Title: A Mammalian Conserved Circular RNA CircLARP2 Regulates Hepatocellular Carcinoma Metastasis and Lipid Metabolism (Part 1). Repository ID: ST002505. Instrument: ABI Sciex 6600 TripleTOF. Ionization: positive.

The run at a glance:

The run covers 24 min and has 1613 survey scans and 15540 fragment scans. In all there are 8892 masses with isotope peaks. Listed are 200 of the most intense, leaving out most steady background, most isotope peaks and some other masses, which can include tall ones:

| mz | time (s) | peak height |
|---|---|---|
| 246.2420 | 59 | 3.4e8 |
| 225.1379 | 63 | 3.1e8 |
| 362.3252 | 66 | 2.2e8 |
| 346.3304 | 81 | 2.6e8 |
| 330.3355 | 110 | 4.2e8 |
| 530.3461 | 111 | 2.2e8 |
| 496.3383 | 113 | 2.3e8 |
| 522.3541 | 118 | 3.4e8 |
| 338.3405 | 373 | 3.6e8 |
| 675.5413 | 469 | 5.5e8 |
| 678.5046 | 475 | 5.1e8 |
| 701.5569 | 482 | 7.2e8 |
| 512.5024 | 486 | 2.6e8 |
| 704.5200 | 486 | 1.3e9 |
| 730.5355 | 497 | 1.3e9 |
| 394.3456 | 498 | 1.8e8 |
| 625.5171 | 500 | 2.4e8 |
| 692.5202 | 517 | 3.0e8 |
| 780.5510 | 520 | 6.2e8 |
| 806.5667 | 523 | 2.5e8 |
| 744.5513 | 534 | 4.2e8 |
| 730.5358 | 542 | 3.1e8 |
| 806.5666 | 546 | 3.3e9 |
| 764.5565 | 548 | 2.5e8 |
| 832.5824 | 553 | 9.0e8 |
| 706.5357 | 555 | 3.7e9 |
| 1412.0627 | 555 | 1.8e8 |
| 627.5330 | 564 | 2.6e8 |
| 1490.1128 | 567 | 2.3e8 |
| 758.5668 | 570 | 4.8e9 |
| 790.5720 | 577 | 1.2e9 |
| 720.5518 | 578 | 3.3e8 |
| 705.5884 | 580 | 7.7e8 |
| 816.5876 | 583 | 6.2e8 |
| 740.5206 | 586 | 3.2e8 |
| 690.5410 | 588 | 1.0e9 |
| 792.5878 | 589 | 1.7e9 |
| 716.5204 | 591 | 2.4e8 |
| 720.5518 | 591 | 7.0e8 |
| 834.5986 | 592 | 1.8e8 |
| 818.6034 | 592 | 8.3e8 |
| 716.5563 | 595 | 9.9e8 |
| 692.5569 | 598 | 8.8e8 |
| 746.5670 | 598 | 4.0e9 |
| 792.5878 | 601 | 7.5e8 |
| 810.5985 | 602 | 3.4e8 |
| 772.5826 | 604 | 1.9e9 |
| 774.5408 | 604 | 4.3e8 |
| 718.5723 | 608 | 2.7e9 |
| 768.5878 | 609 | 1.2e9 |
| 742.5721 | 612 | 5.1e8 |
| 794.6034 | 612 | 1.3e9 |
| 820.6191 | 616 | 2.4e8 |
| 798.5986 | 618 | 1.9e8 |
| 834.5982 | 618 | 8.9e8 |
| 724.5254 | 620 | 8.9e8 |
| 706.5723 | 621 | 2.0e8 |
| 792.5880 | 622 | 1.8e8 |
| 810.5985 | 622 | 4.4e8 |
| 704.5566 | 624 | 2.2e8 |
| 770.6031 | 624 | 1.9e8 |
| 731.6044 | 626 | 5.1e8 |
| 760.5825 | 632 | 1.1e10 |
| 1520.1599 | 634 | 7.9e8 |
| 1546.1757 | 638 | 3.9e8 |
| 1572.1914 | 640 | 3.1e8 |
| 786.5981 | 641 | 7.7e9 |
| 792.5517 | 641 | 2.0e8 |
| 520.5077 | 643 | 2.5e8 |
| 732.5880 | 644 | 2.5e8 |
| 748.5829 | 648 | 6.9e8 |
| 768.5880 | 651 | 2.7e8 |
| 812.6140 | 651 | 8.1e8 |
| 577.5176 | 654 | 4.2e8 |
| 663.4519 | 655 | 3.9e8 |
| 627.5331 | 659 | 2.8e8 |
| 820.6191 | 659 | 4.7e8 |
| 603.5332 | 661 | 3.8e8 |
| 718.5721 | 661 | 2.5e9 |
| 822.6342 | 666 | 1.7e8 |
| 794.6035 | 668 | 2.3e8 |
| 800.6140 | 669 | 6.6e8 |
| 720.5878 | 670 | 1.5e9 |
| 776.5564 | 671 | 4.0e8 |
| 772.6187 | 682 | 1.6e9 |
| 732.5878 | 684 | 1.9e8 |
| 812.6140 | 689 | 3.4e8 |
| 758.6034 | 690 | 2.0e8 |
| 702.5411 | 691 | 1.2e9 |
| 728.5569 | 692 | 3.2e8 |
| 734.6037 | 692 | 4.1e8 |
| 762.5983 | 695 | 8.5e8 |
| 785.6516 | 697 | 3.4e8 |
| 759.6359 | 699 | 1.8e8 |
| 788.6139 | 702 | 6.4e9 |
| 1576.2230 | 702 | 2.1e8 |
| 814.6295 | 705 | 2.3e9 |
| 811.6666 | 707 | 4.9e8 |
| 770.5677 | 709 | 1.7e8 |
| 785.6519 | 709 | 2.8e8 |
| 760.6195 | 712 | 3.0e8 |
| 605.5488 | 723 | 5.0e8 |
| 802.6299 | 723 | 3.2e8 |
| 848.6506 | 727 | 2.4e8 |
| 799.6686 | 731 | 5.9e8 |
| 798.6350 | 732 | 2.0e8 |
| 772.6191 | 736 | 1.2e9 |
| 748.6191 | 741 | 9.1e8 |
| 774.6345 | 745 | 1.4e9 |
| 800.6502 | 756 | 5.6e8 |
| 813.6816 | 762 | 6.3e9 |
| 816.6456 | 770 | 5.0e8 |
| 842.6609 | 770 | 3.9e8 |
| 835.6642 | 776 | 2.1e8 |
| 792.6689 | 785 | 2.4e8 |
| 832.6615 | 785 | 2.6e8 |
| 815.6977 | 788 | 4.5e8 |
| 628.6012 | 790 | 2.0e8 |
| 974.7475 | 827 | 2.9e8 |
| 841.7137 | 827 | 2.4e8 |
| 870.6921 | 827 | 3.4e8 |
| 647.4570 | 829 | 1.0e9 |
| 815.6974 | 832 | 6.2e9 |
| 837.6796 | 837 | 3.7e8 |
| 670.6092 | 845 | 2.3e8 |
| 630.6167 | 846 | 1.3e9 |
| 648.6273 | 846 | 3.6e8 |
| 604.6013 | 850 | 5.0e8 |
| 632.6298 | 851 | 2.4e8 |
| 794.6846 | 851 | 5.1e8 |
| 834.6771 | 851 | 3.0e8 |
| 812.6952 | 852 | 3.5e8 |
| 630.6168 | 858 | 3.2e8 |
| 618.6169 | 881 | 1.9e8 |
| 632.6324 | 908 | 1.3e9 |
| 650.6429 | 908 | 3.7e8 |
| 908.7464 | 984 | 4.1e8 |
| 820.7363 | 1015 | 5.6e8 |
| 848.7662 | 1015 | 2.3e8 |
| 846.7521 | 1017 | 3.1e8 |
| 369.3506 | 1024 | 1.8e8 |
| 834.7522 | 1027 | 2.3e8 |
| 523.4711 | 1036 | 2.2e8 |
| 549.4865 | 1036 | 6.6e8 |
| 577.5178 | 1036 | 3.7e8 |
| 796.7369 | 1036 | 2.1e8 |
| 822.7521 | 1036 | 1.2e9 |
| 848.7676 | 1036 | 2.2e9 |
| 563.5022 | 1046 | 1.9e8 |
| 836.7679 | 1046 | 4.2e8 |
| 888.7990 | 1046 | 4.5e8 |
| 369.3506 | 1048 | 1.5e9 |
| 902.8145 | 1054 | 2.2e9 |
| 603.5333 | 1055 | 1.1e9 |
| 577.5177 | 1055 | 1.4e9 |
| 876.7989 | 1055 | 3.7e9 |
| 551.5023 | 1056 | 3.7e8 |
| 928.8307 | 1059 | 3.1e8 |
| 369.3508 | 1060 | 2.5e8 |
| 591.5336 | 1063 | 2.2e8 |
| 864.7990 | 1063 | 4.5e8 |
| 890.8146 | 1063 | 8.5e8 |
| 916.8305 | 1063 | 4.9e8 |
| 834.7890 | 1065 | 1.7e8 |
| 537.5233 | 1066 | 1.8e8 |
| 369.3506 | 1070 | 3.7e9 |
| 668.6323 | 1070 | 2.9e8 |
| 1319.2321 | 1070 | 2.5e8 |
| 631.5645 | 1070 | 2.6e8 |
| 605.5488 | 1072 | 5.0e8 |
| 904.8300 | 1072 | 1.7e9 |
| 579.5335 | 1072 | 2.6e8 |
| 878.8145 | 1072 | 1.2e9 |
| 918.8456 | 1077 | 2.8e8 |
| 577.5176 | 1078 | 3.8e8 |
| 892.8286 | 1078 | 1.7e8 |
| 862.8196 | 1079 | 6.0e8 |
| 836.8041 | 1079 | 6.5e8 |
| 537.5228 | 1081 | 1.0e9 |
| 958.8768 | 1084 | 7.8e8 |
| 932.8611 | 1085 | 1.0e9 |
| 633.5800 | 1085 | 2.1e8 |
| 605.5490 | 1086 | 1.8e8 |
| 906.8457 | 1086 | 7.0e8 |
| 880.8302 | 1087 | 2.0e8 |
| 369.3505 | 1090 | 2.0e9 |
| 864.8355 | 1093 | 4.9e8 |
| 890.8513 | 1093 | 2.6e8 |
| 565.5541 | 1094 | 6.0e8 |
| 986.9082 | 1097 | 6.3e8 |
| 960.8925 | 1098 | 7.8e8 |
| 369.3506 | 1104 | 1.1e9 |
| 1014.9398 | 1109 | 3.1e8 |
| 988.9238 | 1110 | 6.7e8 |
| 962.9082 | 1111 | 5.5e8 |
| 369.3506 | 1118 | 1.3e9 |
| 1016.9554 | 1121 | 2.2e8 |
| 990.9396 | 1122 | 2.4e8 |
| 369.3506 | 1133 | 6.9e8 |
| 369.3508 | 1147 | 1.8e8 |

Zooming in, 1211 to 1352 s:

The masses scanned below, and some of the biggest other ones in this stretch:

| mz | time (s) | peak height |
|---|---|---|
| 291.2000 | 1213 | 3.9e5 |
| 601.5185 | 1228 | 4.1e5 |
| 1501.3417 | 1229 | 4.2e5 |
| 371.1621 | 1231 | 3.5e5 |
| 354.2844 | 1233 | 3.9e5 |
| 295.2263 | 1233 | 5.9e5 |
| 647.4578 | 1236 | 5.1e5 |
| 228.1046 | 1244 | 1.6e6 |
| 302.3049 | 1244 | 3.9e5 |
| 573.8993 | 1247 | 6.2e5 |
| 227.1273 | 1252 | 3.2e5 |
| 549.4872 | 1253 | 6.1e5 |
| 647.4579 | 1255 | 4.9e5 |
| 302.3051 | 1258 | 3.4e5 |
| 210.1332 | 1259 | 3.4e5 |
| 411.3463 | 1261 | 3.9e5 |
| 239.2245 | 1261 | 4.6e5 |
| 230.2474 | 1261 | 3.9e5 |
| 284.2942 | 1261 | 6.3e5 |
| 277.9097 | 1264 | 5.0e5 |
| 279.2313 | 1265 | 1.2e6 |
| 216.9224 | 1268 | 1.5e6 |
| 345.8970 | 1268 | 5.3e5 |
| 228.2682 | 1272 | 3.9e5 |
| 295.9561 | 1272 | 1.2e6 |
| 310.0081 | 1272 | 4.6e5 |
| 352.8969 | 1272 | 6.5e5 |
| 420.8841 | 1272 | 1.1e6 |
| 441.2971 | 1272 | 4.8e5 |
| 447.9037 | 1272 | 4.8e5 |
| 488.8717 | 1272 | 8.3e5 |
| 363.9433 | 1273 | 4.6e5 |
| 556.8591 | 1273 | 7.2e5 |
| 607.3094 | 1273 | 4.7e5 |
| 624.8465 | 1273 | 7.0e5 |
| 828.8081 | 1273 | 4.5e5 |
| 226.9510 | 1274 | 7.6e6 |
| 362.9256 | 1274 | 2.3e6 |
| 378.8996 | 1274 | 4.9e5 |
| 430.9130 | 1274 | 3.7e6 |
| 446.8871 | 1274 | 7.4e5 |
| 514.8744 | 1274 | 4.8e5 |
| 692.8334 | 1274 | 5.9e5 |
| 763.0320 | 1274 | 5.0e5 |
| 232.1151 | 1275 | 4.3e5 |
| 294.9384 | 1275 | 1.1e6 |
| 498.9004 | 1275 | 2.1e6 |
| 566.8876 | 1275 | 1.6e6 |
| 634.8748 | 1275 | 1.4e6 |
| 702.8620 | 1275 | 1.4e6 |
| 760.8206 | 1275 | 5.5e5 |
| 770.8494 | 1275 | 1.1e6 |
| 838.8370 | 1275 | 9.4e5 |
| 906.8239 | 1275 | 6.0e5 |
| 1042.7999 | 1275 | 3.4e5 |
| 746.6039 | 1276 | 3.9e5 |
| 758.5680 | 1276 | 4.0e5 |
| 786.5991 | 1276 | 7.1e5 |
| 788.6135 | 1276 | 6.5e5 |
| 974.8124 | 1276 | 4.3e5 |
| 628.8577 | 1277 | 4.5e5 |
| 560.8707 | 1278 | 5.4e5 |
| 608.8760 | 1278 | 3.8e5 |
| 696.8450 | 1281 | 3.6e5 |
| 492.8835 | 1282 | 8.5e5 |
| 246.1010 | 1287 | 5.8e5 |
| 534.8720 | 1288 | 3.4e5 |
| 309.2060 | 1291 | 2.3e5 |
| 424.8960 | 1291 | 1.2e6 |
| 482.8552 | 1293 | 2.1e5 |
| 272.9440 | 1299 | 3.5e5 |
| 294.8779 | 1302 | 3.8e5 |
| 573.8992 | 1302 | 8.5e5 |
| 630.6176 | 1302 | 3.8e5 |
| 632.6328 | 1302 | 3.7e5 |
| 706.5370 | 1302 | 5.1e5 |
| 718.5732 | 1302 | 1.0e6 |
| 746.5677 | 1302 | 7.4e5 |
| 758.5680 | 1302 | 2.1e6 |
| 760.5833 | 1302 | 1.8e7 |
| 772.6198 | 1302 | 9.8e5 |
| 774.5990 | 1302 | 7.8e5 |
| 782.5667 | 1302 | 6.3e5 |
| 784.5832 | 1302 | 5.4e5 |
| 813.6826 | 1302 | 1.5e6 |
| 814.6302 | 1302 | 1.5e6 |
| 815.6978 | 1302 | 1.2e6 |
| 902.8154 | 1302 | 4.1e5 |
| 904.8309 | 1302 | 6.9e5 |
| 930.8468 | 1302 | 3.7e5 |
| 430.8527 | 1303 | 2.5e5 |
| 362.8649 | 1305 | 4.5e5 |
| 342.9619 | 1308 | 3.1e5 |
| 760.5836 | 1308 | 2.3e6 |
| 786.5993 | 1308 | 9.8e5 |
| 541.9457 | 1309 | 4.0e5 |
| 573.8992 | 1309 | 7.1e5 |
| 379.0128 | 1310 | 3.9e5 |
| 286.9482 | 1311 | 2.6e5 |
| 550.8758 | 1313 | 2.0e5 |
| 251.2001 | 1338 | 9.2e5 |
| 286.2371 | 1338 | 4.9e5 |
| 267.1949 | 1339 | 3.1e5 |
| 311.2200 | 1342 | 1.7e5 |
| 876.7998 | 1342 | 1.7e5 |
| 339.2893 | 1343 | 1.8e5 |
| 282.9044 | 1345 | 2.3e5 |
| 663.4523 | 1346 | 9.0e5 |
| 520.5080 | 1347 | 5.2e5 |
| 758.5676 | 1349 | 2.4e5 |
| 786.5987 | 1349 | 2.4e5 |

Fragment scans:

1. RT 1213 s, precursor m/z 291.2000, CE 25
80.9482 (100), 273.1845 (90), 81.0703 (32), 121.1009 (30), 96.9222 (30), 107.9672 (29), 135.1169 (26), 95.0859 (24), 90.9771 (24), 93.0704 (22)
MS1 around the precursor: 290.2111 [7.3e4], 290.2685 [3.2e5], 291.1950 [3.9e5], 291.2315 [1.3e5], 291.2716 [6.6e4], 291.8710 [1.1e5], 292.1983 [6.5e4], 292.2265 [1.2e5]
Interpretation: By mass alone: 81.0703 C6H9+.

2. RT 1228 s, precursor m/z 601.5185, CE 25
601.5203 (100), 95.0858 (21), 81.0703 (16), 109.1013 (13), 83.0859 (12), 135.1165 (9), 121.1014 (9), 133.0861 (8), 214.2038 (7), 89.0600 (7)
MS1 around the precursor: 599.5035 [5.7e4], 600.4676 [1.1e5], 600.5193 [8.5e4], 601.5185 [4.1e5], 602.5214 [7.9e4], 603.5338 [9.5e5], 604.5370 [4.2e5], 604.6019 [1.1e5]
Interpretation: C39H69O4+; most likely C39H70O5 as [M+H-H2O]+. No structure assigned. Class: Glycerolipids.
Fragment ions: 81.0703: C6H9+ | 83.0859: C6H11+ | 95.0858: C7H11+ | 109.1013: C8H13+ | 121.1014: C9H13+ | 135.1165: C10H15+ | 601.5203: C39H69O4+ (precursor)

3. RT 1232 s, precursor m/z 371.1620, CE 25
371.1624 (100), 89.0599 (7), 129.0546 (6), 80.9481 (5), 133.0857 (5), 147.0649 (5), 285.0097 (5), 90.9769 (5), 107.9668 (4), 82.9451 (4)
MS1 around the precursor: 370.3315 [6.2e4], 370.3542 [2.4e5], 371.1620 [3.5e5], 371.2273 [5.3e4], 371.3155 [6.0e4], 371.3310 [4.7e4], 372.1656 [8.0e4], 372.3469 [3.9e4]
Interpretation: By mass alone: 133.0857 C6H13O3+, 129.0546 C6H9O3+, 89.0599 C4H9O2+. Possible markers: 133.0857 (polyethylene glycol unit), 89.0599 (polyethylene glycol unit).

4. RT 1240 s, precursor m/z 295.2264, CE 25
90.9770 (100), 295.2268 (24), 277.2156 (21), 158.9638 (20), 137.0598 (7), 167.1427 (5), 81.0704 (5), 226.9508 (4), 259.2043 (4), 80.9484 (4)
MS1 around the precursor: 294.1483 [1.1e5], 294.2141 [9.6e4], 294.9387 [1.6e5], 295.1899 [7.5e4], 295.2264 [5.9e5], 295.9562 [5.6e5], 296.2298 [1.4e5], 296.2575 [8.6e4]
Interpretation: C18H31O3+; most likely C18H30O3 as [M+H]+. No structure assigned. Much of the strong signal is not assigned to this ion.

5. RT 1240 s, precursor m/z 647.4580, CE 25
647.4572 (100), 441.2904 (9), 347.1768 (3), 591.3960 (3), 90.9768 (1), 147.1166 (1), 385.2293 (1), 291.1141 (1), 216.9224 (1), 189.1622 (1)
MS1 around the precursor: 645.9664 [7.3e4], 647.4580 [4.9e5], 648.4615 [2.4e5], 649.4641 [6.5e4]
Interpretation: Tentatively Irgafos 168, CC(C)(C)c1ccc(OP(Oc2ccc(C(C)(C)C)cc2C(C)(C)C)Oc2ccc(C(C)(C)C)cc2C(C)(C)C)c(C(C)(C)C)c1 or a related isomer (C42H63O3P, [M+H]+). Class: Benzene and substituted derivatives.
Fragment ions: 147.1166: C11H15+ | 291.1141: C16H20O3P+ | 347.1768: C20H28O3P+ | 591.3960: C38H56O3P+ (C4H8 lost) | 647.4572: C42H64O3P+ (precursor)
Ranked candidates for C42H63O3P [M+H]+: 40% Irgafos 168, CC(C)(C)c1ccc(OP(Oc2ccc(C(C)(C)C)cc2C(C)(C)C)Oc2ccc(C(C)(C)C)cc2C(C)(C)C)c(C(C)(C)C)c1 | 7% tris(3,5-ditert-butylphenyl) phosphite, CC(C)(C)c1cc(OP(Oc2cc(C(C)(C)C)cc(C(C)(C)C)c2)Oc2cc(C(C)(C)C)cc(C(C)(C)C)c2)cc(C(C)(C)C)c1 | 53% not listed

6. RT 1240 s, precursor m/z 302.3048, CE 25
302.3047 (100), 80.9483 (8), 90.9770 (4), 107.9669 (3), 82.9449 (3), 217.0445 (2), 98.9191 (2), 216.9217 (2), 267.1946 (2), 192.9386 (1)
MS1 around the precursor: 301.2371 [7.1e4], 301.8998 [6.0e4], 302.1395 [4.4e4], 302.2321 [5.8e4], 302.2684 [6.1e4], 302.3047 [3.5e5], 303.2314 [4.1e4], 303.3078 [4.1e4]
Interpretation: Unknown.

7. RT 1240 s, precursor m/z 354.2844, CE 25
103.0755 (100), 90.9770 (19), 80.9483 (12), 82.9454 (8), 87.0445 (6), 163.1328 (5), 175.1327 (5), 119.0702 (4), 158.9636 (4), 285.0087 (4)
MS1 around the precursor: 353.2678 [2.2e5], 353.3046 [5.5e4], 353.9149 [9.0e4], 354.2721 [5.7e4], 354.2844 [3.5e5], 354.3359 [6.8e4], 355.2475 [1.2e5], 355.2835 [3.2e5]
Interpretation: Tentative composition C17H40NO6+.
Fragment ions: 87.0445: C4H7O2+ | 103.0755: C5H11O2+ | 119.0702: C5H11O3+ | 163.1328: C8H19O3+ (C9H21NO3 lost) | 175.1327: C9H19O3+
Ranked candidates for C17H36O6 [M+NH4]+: 33% CCCCOCCOCCOCOCCOCCOCCCC | 67% not listed

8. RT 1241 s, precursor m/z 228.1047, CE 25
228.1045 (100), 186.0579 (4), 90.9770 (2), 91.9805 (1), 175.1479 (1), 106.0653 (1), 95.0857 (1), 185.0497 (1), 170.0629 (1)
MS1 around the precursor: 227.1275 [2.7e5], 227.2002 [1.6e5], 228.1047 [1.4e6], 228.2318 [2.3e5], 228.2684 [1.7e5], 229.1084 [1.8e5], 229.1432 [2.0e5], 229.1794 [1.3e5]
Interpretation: Losses from the precursor: C3H6 to 186.0579. By mass alone: 106.0653 C7H8N+, 95.0857 C7H11+.

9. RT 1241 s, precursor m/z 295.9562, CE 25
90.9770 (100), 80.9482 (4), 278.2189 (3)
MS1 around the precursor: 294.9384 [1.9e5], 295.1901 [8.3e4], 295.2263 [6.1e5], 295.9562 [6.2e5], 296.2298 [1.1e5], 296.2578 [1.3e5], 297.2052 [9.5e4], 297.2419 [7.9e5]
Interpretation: Likely inorganic or metal-containing ion.

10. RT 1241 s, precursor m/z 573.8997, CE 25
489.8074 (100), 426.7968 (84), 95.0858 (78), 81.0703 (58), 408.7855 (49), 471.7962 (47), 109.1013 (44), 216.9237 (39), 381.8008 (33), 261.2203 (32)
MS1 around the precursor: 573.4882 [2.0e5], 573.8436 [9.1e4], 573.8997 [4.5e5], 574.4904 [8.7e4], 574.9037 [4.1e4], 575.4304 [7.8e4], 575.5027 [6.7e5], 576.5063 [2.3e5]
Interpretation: Likely inorganic or metal-containing ion. This scan alone may not settle the call.

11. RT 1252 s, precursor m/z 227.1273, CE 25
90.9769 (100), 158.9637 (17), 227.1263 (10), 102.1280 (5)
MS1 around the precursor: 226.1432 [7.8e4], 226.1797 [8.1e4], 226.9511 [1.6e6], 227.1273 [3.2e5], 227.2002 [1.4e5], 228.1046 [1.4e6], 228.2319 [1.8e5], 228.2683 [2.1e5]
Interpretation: Tentative composition C12H19O4+. May be an in-source fragment. Much of the strong signal is not assigned to this ion. The spectrum may be mixed.

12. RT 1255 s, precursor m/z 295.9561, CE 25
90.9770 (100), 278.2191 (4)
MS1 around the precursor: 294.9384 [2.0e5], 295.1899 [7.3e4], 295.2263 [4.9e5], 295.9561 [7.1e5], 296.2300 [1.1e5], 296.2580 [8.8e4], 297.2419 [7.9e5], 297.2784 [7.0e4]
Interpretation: Likely inorganic or metal-containing ion.

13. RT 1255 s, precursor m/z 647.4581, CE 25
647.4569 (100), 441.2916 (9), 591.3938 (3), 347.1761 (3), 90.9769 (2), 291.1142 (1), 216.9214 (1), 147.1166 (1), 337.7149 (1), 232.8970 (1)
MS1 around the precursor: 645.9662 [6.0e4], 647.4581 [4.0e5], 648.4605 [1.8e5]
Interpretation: C42H64O3P+; most likely C42H63O3P as [M+H]+. No structure assigned. Class: Benzene and substituted derivatives. This scan alone may not settle the call.
Fragment ions: 147.1166: C11H15+ | 291.1142: C16H20O3P+ | 347.1761: C20H28O3P+ | 647.4569: C42H64O3P+ (precursor)
Ranked candidates for C42H63O3P [M+H]+: 39% Irgafos 168, CC(C)(C)c1ccc(OP(Oc2ccc(C(C)(C)C)cc2C(C)(C)C)Oc2ccc(C(C)(C)C)cc2C(C)(C)C)c(C(C)(C)C)c1 | 3% tris(3,5-ditert-butylphenyl) phosphite, CC(C)(C)c1cc(OP(Oc2cc(C(C)(C)C)cc(C(C)(C)C)c2)Oc2cc(C(C)(C)C)cc(C(C)(C)C)c2)cc(C(C)(C)C)c1 | 58% not listed

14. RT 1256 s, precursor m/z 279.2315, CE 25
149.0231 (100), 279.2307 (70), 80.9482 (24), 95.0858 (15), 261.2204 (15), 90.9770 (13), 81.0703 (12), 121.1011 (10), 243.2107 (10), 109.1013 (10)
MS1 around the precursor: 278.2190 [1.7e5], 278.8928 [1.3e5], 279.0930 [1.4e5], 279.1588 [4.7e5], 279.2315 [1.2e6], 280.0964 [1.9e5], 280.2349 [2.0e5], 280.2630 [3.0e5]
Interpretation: Composition C18H31O2+; not identified further.

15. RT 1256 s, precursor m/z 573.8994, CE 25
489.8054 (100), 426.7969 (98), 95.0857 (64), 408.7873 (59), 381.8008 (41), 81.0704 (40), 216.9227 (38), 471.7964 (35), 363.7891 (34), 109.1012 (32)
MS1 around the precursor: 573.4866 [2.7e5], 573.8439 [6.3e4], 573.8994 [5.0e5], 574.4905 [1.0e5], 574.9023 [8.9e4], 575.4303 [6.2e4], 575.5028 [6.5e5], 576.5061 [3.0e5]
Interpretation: Likely inorganic or metal-containing ion. This scan alone may not settle the call.

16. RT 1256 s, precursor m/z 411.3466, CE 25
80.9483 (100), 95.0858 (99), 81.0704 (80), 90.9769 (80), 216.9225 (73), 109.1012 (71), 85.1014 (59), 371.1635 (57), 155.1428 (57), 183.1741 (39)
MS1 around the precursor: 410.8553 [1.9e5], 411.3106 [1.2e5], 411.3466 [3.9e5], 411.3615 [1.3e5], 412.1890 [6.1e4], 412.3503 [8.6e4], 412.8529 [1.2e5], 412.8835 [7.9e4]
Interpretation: By mass alone: 155.1428 C10H19O+, 109.1012 C8H13+, 95.0858 C7H11+, 85.1014 C6H13+, 81.0704 C6H9+. The spectrum may be mixed.

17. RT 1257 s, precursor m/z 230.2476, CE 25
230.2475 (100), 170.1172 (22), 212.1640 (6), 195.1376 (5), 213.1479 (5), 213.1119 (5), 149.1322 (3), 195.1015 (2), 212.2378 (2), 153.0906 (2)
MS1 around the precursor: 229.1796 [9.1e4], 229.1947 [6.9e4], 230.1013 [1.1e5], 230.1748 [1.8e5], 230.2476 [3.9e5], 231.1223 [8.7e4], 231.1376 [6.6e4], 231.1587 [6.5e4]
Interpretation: Tentative composition C14H32NO+. This spectrum alone may not be enough to confirm it.

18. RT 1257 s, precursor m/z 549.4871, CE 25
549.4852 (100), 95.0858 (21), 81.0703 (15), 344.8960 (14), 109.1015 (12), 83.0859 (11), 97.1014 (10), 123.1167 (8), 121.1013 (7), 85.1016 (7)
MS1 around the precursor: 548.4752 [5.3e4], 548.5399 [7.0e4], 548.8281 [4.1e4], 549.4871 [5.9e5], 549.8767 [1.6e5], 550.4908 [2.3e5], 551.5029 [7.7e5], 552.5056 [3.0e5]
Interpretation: C35H65O4+; most likely C35H66O5 as [M+H-H2O]+. No structure assigned. Class: Glycerolipids.
Fragment ions: 81.0703: C6H9+ | 83.0859: C6H11+ | 85.1016: C6H13+ | 95.0858: C7H11+ | 97.1014: C7H13+ | 109.1015: C8H13+ | 121.1013: C9H13+ | 123.1167: C9H15+ | 549.4852: C35H65O4+ (precursor)

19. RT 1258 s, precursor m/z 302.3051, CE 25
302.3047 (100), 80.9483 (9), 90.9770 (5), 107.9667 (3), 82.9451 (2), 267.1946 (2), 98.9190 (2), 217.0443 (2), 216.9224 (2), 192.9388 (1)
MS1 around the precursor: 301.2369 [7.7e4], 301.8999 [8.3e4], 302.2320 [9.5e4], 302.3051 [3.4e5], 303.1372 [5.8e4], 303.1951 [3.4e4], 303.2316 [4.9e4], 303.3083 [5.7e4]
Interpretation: Tentative composition C18H40NO2+. This spectrum alone may not be enough to confirm it.

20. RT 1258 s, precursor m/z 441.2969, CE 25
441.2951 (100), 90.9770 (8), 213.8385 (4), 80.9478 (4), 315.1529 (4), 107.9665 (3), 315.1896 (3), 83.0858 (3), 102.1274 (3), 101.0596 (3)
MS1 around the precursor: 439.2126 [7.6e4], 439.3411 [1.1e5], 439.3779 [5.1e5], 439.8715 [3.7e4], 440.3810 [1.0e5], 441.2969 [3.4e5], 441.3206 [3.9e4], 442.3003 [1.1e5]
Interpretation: Composition C26H42NaO4+; not identified further. Another ion of the same compound would help confirm this.

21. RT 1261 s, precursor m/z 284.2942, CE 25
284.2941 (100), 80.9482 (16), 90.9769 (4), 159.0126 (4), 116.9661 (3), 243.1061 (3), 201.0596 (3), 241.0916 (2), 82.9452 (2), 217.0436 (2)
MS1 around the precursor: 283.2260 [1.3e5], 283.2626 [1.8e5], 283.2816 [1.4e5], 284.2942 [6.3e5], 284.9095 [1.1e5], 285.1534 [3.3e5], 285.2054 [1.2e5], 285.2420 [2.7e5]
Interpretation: Tentative composition C18H38NO+.

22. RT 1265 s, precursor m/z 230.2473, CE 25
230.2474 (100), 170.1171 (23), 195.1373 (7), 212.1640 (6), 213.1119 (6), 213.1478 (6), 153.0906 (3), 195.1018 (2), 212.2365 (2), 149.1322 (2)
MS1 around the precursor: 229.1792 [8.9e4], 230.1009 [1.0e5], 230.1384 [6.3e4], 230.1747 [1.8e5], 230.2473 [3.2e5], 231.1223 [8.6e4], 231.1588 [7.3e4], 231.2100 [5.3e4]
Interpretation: Tentative composition C14H32NO+. This spectrum alone may not be enough to confirm it. The spectrum may be mixed.

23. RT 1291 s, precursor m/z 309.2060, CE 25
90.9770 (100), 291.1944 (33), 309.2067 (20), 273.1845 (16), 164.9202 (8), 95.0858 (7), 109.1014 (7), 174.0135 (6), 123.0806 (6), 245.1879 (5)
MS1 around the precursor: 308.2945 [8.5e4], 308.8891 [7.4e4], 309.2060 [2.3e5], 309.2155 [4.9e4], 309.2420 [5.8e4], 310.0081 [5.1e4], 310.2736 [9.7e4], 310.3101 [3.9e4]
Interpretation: Tentative composition C18H29O4+. Another ion of the same compound would help confirm this.

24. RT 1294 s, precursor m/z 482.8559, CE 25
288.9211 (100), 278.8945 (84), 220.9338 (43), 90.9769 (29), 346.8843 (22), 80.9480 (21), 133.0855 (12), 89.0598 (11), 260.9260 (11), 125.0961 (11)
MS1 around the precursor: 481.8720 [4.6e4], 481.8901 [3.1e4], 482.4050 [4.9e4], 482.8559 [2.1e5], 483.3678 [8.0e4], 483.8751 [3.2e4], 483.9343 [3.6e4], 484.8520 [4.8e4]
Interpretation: Likely inorganic or metal-containing ion.

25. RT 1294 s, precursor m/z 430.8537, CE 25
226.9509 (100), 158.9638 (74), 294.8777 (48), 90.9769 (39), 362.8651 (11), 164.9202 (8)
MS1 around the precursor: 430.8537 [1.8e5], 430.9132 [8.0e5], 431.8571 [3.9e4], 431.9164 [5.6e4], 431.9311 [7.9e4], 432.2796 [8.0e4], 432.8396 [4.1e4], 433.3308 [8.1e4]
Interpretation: Likely inorganic or metal-containing ion. The spectrum may be mixed.

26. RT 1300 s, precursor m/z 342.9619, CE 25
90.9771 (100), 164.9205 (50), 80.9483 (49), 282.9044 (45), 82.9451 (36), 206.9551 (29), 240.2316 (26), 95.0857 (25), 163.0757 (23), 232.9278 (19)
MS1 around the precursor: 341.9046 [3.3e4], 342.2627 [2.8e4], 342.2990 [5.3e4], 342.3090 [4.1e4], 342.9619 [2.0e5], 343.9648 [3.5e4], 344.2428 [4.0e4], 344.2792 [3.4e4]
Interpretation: Likely inorganic or metal-containing ion.

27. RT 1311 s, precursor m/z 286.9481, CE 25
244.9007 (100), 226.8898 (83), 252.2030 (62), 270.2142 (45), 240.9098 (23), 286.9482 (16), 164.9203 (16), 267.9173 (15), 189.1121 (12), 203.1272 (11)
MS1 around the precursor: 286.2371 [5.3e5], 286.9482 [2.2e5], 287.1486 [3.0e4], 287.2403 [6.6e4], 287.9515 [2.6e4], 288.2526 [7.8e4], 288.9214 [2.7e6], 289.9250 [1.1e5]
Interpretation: No annotation.

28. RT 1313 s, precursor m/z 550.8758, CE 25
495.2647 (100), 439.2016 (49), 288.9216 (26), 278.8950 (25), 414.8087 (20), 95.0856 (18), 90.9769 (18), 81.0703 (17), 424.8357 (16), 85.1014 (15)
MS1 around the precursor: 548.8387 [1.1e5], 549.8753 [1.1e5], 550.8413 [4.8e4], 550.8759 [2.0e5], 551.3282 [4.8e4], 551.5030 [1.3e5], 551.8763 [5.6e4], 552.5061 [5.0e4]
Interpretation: By mass alone: 95.0856 C7H11+, 85.1014 C6H13+, 81.0703 C6H9+.

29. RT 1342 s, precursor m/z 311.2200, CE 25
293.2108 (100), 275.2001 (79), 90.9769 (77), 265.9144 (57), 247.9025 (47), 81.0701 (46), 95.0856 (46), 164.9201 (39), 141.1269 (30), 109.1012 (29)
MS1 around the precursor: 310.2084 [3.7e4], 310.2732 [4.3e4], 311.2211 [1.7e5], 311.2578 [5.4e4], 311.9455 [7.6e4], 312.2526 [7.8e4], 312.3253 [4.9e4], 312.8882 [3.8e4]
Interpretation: Composition C18H31O4+; not identified further.
Fragment ions: 81.0701: C6H9+ | 95.0856: C7H11+ | 109.1012: C8H13+ | 141.1269: C9H17O+ (C9H14O3 lost) | 275.2001: C18H27O2+ (2 H2O lost) | 293.2108: C18H29O3+ (H2O lost)

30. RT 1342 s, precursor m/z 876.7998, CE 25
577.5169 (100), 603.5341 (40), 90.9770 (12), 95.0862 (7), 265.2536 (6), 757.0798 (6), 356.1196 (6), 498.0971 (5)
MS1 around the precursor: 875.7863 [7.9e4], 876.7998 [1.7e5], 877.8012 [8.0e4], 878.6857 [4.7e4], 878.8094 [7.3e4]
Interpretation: Level 3: TG 52:2 | C55H102O6 | [M+NH4]+.
Fragment ions: 95.0862: C7H11+ | 265.2536: C18H33O+ | 603.5341: C39H71O4+

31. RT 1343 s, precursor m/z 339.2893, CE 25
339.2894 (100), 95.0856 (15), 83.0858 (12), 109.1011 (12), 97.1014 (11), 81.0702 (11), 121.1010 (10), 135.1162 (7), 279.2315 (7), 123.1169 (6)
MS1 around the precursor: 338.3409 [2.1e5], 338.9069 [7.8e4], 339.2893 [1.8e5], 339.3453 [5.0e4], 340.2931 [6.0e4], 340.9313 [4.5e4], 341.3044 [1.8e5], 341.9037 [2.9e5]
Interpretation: Composition C21H39O3+; not identified further. Class: Glycerolipids.
Fragment ions: 81.0702: C6H9+ | 83.0858: C6H11+ | 95.0856: C7H11+ | 97.1014: C7H13+ | 109.1011: C8H13+ | 121.1010: C9H13+ | 123.1169: C9H15+ | 135.1162: C10H15+ | 279.2315: C18H31O2+ (C3H8O lost) | 339.2894: C21H39O3+ (precursor)

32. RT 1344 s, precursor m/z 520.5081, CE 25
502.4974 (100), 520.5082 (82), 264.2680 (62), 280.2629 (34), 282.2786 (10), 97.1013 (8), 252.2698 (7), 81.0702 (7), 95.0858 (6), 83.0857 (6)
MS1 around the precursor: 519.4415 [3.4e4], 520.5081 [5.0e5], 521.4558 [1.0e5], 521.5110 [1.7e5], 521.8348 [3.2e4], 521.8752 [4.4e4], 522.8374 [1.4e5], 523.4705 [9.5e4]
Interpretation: ceramide; Cer 18:1;O2/16:0; C34H67NO3; [M+H-H2O]+. Double-bond positions are not determined.
Fragment ions: 81.0702: C6H9+ | 83.0857: C6H11+ | 95.0858: C7H11+ | 97.1013: C7H13+ | 264.2680: C18H34N+ | 280.2629: C18H34NO+ | 282.2786: C18H36NO+ | 502.4974: C34H64NO+ (H2O lost) | 520.5082: C34H66NO2+ (precursor)

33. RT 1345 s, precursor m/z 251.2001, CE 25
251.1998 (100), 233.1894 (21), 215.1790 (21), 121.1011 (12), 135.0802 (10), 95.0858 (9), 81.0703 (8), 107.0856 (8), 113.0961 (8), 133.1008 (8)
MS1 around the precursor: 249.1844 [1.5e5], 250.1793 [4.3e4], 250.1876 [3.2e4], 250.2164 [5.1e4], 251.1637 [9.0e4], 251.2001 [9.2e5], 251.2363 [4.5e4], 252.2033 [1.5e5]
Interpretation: Composition C16H27O2+; not identified further.
Fragment ions: 81.0703: C6H9+ (C10H18O2 lost) | 95.0858: C7H11+ (C9H16O2 lost) | 107.0856: C8H11+ (C8H16O2 lost) | 113.0961: C7H13O+ (C9H14O lost) | 121.1011: C9H13+ (C7H14O2 lost) | 133.1008: C10H13+ (C6H14O2 lost) | 135.0802: C9H11O+ (C7H16O lost) | 215.1790: C16H23+ (2 H2O lost) | 233.1894: C16H25O+ (H2O lost) | 251.1998: C16H27O2+ (precursor)

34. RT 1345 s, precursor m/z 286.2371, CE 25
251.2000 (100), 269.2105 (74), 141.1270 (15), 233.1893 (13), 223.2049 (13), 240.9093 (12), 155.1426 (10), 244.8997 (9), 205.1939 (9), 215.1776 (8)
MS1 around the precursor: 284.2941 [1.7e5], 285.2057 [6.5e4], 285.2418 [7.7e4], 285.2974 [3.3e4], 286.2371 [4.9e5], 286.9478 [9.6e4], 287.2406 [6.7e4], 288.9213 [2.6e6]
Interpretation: C16H32NO3+; most likely C16H28O3 as [M+NH4]+. No structure assigned.
Fragment ions: 141.1270: C9H17O+ (C7H15NO2 lost) | 155.1426: C10H19O+ (C6H13NO2 lost) | 223.2049: C15H27O+ (CH5NO2 lost) | 233.1893: C16H25O+ (2 H2O + NH3 lost) | 251.2000: C16H27O2+ (H2O + NH3 lost) | 269.2105: C16H29O3+ (NH3 lost)

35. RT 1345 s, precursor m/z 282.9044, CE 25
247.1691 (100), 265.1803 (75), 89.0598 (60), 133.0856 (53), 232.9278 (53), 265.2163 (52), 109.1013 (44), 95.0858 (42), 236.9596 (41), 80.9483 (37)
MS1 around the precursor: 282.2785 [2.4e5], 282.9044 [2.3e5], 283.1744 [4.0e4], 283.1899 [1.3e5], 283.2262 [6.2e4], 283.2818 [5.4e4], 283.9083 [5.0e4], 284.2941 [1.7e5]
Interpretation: Unknown. The spectrum may be mixed.

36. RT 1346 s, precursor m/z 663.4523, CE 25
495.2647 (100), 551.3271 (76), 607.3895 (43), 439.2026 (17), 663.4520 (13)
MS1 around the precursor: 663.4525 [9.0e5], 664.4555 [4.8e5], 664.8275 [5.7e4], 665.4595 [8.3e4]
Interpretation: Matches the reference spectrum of Tris(2,4-di-tert-butylphenyl)phosphate. Formula C42H63O4P, ion [M+H]+, structure CC(C)(C)c1ccc(OP(=O)(Oc2ccc(C(C)(C)C)cc2C(C)(C)C)Oc2ccc(C(C)(C)C)cc2C(C)(C)C)c(C(C)(C)C)c1. (Organic phosphoric acids and derivatives).
Fragment ions: 439.2026: C26H32O4P+ | 495.2647: C30H40O4P+ (C12H24 lost) | 551.3271: C34H48O4P+ (C8H16 lost) | 607.3895: C38H56O4P+ (C4H8 lost) | 663.4520: C42H64O4P+ (precursor)

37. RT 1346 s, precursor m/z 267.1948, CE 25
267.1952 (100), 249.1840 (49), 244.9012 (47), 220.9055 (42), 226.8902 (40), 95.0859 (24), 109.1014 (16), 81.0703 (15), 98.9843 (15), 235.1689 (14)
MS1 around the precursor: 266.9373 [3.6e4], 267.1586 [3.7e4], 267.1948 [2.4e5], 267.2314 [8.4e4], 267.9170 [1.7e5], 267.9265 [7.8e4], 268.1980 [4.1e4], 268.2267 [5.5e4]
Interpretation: Composition C16H27O3+; not identified further.
Fragment ions: 81.0703: C6H9+ (C10H18O3 lost) | 95.0859: C7H11+ (C9H16O3 lost) | 109.1014: C8H13+ (C8H14O3 lost) | 235.1689: C15H23O2+ (CH4O lost) | 249.1840: C16H25O2+ (H2O lost) | 267.1952: C16H27O3+ (precursor)

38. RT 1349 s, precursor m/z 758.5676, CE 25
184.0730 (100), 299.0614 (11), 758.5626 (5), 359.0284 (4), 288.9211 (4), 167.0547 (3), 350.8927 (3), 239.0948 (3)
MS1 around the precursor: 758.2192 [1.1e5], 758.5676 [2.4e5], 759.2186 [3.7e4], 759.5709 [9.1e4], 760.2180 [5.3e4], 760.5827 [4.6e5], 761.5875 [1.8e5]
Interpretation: Fragments are those of a phosphatidylcholine. Mass fits PC 34:2, C42H80NO8P, as [M+H]+. Sum composition; the individual chains are not resolved.
Fragment ions: 184.0730: C5H15NO4P+ | 758.5626: C42H81NO8P+ (precursor)

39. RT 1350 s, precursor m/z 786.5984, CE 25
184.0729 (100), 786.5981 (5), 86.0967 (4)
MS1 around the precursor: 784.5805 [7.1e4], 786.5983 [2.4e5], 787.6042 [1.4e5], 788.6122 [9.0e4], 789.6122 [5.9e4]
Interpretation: Fragments are those of a phosphatidylcholine. Mass fits PC 36:2, C44H84NO8P, as [M+H]+.
Fragment ions: 184.0729: C5H15NO4P+ | 786.5981: C44H85NO8P+ (precursor)

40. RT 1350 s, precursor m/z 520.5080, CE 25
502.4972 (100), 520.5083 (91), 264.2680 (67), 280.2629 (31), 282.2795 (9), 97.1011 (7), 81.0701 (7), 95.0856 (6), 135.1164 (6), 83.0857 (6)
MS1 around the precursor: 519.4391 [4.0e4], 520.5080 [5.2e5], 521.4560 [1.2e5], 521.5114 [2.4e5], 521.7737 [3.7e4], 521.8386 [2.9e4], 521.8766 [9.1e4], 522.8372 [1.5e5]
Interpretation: Cer 18:1;O2/16:0, C34H67NO3, [M+H-H2O]+; ceramide by its class-specific fragments.
Fragment ions: 81.0701: C6H9+ | 83.0857: C6H11+ | 95.0856: C7H11+ | 97.1011: C7H13+ | 135.1164: C10H15+ | 264.2680: C18H34N+ | 280.2629: C18H34NO+ | 282.2795: C18H36NO+ | 502.4972: C34H64NO+ (H2O lost) | 520.5083: C34H66NO2+ (precursor)

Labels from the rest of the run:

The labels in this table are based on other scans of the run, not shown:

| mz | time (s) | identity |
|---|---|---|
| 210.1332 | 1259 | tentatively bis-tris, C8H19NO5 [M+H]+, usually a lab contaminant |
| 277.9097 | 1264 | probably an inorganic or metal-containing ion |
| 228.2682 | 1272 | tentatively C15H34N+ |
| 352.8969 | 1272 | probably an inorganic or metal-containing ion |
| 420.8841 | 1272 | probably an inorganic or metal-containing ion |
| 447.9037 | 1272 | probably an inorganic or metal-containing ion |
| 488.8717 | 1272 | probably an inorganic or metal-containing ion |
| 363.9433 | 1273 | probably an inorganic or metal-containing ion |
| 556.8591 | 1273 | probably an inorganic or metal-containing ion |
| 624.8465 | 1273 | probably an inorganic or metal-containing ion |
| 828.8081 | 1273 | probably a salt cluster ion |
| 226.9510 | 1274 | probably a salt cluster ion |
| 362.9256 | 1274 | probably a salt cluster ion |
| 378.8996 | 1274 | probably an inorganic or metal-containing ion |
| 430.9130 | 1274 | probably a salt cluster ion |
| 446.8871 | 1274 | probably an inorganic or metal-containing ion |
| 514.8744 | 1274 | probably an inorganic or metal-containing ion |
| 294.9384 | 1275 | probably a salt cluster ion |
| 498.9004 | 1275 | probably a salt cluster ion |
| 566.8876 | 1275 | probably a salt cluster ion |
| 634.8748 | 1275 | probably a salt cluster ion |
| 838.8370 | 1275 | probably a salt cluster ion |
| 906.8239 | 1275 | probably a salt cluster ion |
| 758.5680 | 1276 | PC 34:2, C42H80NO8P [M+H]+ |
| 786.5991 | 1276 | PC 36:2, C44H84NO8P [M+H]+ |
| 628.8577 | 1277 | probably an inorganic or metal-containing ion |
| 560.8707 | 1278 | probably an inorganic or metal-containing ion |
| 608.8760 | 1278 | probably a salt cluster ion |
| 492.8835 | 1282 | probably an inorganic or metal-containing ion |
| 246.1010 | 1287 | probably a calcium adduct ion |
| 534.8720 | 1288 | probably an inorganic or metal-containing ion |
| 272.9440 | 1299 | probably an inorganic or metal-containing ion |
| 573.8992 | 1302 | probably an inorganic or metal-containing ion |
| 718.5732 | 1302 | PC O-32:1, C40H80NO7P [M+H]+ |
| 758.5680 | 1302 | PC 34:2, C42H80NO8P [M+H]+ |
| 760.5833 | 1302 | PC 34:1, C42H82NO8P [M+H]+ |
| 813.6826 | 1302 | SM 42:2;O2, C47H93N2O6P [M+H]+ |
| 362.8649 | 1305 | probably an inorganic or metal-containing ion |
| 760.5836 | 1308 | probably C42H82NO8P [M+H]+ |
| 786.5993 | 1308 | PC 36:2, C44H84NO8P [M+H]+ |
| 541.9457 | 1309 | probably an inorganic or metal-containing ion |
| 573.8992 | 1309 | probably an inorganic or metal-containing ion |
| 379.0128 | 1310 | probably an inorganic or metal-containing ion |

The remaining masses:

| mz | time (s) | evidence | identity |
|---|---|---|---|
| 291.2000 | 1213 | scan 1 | no label |
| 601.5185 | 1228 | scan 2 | probably C39H70O5 [M+H-H2O]+ |
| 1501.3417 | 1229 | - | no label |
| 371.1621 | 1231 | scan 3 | no label |
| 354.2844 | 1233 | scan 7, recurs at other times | tentatively C17H40NO6+ (perhaps background, or a peak's tail) |
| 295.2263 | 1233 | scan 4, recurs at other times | probably C18H30O3 [M+H]+ (the spectrum may be mixed) (perhaps background, or a peak's tail) |
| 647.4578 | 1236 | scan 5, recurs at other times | tentatively Irgafos 168 or an isomer, C42H63O3P [M+H]+, usually a lab contaminant (perhaps background, or a peak's tail) |
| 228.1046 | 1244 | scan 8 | no label |
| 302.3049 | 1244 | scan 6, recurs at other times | no label (perhaps background, or a peak's tail) |
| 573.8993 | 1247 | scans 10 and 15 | probably an inorganic or metal-containing ion |
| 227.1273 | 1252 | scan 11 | tentatively C12H19O4+ (the spectrum may be mixed) |
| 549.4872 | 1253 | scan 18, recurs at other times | probably C35H66O5 [M+H-H2O]+ (perhaps background, or a peak's tail) |
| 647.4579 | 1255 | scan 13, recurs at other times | probably C42H63O3P [M+H]+ (perhaps background, or a peak's tail) |
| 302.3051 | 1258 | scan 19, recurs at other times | tentatively C18H40NO2+ (perhaps background, or a peak's tail) |
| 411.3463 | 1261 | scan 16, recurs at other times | no label (perhaps background, or a peak's tail) |
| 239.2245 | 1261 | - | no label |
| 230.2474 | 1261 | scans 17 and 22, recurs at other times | tentatively C14H32NO+ (perhaps background, or a peak's tail) |
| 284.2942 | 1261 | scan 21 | tentatively C18H38NO+ |
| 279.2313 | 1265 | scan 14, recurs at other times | probably C18H31O2+ (perhaps background, or a peak's tail) |
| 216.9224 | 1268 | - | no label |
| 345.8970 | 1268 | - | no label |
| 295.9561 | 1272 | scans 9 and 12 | probably an inorganic or metal-containing ion |
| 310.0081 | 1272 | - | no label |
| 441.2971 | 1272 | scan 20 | probably C26H42NaO4+ |
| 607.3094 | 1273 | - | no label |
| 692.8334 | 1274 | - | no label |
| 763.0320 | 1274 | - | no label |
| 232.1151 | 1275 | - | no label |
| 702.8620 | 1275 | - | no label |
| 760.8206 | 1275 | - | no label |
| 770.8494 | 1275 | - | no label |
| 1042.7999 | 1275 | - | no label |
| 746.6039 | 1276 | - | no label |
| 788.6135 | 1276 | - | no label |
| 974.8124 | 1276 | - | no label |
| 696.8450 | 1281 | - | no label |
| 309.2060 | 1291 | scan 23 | tentatively C18H29O4+ |
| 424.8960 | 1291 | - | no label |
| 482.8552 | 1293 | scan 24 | probably an inorganic or metal-containing ion |
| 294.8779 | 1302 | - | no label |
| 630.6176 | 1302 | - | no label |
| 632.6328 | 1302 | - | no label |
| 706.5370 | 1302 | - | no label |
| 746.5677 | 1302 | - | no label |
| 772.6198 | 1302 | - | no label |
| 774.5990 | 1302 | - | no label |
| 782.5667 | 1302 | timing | probably [M+Na]+ of the molecule that gives 760.5833 (PC 34:1) |
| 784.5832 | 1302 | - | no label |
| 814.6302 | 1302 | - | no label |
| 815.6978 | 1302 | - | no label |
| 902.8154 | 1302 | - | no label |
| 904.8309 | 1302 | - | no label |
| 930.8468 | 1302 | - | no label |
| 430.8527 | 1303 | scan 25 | probably an inorganic or metal-containing ion |
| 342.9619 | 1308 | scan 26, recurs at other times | probably an inorganic or metal-containing ion (perhaps background, or a peak's tail) |
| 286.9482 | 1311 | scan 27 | no label |
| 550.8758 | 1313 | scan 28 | no label |
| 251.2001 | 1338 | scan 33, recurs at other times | C16H27O2+ (perhaps background, or a peak's tail) |
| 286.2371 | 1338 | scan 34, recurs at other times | probably C16H28O3 [M+NH4]+ (perhaps background, or a peak's tail) |
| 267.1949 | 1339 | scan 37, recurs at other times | C16H27O3+ (perhaps background, or a peak's tail) |
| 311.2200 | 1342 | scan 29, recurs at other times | C18H31O4+ (perhaps background, or a peak's tail) |
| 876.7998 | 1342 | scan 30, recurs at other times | TG 52:2, C55H102O6 [M+NH4]+ (perhaps background, or a peak's tail) |
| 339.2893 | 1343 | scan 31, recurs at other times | C21H39O3+ (perhaps background, or a peak's tail) |
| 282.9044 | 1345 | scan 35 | no label |
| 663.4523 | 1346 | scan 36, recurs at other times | putatively Tris(2,4-di-tert-butylphenyl)phosphate, C42H63O4P [M+H]+, usually a lab contaminant (perhaps background, or a peak's tail) |
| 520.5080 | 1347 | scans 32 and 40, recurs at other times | Cer 18:1;O2/16:0, C34H67NO3 [M+H-H2O]+ (perhaps background, or a peak's tail) |
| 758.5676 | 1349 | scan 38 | PC 34:2, C42H80NO8P [M+H]+ |
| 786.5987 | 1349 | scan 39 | PC 36:2, C44H84NO8P [M+H]+ |

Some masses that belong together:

- At 1302 s, 2 masses probably come from one molecule, PC 34:1 (C42H82NO8P): 760.5833 [M+H]+ and 782.5667 [M+Na]+.